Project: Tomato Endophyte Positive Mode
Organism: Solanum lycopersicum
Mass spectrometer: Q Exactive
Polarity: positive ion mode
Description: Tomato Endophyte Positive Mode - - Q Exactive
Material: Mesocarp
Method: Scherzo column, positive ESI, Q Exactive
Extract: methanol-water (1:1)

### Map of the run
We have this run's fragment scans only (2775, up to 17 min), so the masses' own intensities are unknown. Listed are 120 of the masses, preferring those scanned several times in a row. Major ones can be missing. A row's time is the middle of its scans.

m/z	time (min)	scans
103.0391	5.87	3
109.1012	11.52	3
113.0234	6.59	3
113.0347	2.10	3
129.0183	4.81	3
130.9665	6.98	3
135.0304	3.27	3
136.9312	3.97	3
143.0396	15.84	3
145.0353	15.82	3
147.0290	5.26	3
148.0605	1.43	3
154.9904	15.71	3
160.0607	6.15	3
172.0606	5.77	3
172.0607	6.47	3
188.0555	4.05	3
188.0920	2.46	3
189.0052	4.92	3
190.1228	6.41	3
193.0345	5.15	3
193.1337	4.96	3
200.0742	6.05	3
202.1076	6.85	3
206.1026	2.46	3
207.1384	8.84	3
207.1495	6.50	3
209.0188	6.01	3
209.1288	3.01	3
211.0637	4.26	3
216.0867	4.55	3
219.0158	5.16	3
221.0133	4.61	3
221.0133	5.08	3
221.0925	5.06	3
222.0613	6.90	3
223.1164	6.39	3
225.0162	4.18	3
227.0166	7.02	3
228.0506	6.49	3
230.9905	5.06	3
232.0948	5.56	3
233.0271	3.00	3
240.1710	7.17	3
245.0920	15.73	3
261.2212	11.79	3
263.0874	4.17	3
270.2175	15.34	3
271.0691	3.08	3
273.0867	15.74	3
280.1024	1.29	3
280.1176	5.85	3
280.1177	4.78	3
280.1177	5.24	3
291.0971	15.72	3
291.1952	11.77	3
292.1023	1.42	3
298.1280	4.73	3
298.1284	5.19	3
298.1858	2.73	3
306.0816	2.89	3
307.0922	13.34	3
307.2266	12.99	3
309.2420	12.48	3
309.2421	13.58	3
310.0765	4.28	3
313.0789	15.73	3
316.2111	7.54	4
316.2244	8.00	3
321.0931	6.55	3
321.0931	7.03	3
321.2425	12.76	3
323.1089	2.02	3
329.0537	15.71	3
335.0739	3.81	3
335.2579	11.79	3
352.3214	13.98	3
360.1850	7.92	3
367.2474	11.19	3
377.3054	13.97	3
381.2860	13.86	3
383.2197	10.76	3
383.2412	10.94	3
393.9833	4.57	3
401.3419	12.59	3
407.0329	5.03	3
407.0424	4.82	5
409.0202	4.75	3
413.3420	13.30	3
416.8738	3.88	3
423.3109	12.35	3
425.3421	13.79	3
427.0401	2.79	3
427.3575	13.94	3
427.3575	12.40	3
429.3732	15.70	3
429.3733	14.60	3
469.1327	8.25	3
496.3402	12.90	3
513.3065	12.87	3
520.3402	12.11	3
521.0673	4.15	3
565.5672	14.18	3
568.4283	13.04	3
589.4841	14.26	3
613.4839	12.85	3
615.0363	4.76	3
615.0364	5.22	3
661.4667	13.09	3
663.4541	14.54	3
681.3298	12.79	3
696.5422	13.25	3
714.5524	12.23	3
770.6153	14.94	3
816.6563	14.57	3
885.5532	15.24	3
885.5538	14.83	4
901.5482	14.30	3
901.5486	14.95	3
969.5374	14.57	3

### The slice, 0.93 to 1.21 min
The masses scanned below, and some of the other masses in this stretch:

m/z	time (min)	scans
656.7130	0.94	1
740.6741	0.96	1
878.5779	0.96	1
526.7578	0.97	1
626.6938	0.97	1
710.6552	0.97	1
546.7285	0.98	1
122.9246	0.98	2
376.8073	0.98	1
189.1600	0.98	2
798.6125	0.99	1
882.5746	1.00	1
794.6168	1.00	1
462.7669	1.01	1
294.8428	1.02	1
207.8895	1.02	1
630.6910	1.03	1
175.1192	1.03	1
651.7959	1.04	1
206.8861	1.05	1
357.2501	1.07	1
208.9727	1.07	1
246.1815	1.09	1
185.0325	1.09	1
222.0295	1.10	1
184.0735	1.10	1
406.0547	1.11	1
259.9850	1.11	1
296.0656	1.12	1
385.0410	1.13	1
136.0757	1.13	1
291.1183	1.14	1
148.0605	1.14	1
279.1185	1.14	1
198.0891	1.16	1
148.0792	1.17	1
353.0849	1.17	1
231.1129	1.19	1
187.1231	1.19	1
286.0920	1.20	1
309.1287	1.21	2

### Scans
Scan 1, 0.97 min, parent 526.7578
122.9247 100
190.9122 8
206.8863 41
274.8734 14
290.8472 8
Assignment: Likely inorganic or metal-containing ion.

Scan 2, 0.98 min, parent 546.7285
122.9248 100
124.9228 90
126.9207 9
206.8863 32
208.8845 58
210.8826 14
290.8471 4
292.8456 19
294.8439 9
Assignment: Likely inorganic or metal-containing ion.

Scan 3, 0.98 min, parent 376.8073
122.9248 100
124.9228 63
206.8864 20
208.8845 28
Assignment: Likely inorganic or metal-containing ion.

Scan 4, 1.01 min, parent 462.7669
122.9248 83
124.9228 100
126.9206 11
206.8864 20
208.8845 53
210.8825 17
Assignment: Likely inorganic or metal-containing ion.

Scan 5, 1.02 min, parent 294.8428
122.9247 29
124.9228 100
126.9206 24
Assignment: Likely inorganic or metal-containing ion.

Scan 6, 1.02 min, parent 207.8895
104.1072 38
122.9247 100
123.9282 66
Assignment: Likely inorganic or metal-containing ion.

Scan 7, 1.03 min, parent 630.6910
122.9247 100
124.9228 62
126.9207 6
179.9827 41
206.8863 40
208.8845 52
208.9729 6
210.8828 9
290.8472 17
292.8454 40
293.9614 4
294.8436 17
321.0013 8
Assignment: Likely inorganic or metal-containing ion.

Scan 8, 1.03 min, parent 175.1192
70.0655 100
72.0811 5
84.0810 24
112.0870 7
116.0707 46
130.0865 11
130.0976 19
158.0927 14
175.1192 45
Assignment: [M+H]+ of C6H14N4O2, probably Arginine, NC(N)=NCCCC(N)C(=O)O. Likely class: Carboxylic acids and derivatives.
Possible structures for C6H14N4O2 [M+H]+ (probability): 83% Arginine, NC(N)=NCCCC(N)C(=O)O; 17% none of these
Peaks: 70.0655 C4H8N+ (C2H7N3O2 lost); 72.0811 C4H10N+ (C2H5N3O2 lost); 84.0810 C5H10N+ (CH5N3O2 lost); 112.0870 C5H10N3+ (CH5NO2 lost); 116.0707 C5H10NO2+ (CH5N3 lost); 130.0976 C5H12N3O+ (CH3NO lost); 158.0927 C6H12N3O2+ (NH3 lost); 175.1192 C6H15N4O2+ (precursor)

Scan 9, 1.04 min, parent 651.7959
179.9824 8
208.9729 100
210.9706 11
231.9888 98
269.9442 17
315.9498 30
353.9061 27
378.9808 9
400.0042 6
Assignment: Likely inorganic or metal-containing ion.

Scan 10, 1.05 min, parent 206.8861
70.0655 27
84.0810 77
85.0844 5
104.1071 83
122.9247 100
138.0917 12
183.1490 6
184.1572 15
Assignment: Unknown.

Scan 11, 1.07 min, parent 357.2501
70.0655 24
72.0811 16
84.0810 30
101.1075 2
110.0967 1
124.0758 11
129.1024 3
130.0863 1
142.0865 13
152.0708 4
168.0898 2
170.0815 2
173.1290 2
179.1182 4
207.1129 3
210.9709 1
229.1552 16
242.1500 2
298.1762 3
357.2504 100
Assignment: Precursor loses C3H9N to 298.1762. By mass alone: 173.1290 C8H17N2O2+, 170.0815 C8H12NO3+, 152.0708 C8H10NO2+, 142.0865 C7H12NO2+, 129.1024 C6H13N2O+, 124.0758 C7H10NO+, 101.1075 C5H13N2+, 84.0810 C5H10N+, 72.0811 C4H10N+, 70.0655 C4H8N+. Candidate ion formulas, none certain: C17H33N4O4+, score 0.36.

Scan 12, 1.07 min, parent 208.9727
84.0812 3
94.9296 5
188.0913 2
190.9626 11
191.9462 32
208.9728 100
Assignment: Likely inorganic or metal-containing ion.

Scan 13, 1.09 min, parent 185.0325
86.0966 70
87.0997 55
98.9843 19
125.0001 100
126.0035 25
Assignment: Best ion formula, uncertain: C5H10KN2O3+. Another ion of the same compound would help confirm this.

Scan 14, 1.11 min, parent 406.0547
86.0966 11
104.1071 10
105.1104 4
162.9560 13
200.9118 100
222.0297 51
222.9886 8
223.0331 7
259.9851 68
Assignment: By mass alone: 104.1071 C5H14NO+, 86.0966 C5H12N+.

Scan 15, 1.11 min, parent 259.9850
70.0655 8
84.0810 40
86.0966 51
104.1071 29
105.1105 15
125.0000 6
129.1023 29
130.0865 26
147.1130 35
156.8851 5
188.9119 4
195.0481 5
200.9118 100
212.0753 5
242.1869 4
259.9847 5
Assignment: Precursor loses C3H9N to 200.9118.

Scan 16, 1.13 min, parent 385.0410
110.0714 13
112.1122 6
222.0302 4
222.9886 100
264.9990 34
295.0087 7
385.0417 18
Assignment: Precursor loses C6H10O5 to 222.9886. By mass alone: 112.1122 C7H14N+, 110.0714 C5H8N3+.

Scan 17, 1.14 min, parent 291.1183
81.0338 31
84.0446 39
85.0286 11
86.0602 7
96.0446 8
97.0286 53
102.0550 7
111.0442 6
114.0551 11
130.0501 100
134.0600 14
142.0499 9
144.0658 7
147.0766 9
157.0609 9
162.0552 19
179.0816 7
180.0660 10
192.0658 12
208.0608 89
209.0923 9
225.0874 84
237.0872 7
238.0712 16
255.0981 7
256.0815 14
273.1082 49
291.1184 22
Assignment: Likely formula C11H18N2O7 ([M+H]+, ion C11H19N2O7+). Likely class: Carboxylic acids and derivatives.
Possible structures (probability): 25% Chrysopine, NC(=O)CCC1NCC2(OCC(O)C(O)C2O)OC1=O as [M+H]+; 21% NC(=O)CCC(NCC(=O)C(O)C(O)C(O)CO)C(=O)O as [M+H-H2O]+; 54% none of these
Peaks: 81.0338 C5H5O+; 84.0446 C4H6NO+; 85.0286 C4H5O2+; 86.0602 C4H8NO+; 96.0446 C5H6NO+ (C6H13NO6 lost); 97.0286 C5H5O2+ (C6H14N2O5 lost); 102.0550 C4H8NO2+ (C7H11NO5 lost); 111.0442 C6H7O2+ (C5H12N2O5 lost); 114.0551 C5H8NO2+ (C6H11NO5 lost); 130.0501 C5H8NO3+ (C6H11NO4 lost); 134.0600 C8H8NO+; 142.0499 C6H8NO3+ (C5H11NO4 lost); 144.0658 C6H10NO3+ (C5H9NO4 lost); 147.0766 C5H11N2O3+ (C6H8O4 lost); 157.0609 C6H9N2O3+ (C5H10O4 lost); 162.0552 C9H8NO2+; 179.0816 C9H11N2O2+; 180.0660 C9H10NO3+; 192.0658 C10H10NO3+; 208.0608 C10H10NO4+; 209.0923 C10H13N2O3+; 225.0874 C10H13N2O4+; 237.0872 C11H13N2O4+ (3 H2O lost); 238.0712 C11H12NO5+ (2 H2O + NH3 lost); 255.0981 C11H15N2O5+ (2 H2O lost); 256.0815 C11H14NO6+ (H2O + NH3 lost); 273.1082 C11H17N2O6+ (H2O lost); 291.1184 C11H19N2O7+ (precursor)

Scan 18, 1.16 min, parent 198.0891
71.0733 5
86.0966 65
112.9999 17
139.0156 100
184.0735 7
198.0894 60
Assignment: Ion formula C6H17NO4P+; adduct and structure open.
Peaks: 86.0966 C5H12N+ (CH5O4P lost); 112.9999 CH6O4P+ (C5H11N lost); 139.0156 C3H8O4P+ (C3H9N lost); 184.0735 C5H15NO4P+ (CH2 lost); 198.0894 C6H17NO4P+ (precursor)

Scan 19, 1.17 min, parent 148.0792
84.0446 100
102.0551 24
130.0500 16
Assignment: [M+H]+ of C5H10N2O3, probably Glutamine, NC(=O)CCC(N)C(=O)O. Likely class: Carboxylic acids and derivatives. What was isolated is the M+1 isotope of that ion.

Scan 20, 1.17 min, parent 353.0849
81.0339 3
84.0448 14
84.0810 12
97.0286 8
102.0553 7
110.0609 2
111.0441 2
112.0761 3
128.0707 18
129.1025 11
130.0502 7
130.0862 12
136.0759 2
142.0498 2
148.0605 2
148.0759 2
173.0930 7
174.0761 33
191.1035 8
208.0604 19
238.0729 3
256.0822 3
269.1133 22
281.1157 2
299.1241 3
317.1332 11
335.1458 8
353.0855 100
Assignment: By mass alone: 142.0498 C6H8NO3+, 130.0502 C5H8NO3+, 129.1025 C6H13N2O+, 112.0761 C6H10NO+, 102.0553 C4H8NO2+, 97.0286 C5H5O2+, 84.0810 C5H10N+, 84.0448 C4H6NO+, 81.0339 C5H5O+. Candidate ion formulas, none certain: C12H21N2O6S2+, score 0.11.

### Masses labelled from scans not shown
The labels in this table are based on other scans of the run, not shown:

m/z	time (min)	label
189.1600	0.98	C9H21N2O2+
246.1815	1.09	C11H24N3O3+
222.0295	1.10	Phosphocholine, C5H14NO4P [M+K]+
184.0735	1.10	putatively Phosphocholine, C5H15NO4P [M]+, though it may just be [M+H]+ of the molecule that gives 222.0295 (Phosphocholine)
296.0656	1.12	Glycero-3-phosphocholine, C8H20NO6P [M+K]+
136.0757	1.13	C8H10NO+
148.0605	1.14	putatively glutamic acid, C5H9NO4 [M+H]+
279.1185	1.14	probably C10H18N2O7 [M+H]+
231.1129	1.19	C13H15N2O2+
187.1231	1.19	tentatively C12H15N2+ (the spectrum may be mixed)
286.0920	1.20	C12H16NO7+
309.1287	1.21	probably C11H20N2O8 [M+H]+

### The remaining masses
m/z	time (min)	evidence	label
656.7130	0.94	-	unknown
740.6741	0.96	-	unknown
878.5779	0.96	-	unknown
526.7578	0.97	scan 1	probably an inorganic or metal-containing ion
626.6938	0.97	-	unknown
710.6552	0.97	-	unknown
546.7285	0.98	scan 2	probably an inorganic or metal-containing ion
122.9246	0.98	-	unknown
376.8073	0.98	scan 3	probably an inorganic or metal-containing ion
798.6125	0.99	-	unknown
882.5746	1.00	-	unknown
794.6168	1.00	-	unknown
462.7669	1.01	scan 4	probably an inorganic or metal-containing ion
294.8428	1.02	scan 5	probably an inorganic or metal-containing ion
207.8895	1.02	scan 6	probably an inorganic or metal-containing ion
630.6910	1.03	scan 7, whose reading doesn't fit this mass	unknown
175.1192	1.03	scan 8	likely Arginine, C6H14N4O2 [M+H]+
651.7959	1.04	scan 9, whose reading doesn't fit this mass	unknown
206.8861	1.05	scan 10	unknown
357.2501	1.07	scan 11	unknown
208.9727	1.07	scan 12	probably an inorganic or metal-containing ion
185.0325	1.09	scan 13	tentatively C5H10KN2O3+
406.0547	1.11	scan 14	unknown
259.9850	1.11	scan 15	unknown
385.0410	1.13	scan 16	unknown
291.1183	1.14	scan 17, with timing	probably [M+H-H2O]+ of the molecule that gives 309.1287 (C11H20N2O8)
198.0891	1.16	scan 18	C6H17NO4P+
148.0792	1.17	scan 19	perhaps an isotope peak of C5H11N2O3+
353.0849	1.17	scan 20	unknown

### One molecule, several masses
- At 1.21 min, 2 masses probably come from one molecule, C11H20N2O8: 309.1287 [M+H]+ and 291.1183 [M+H-H2O]+.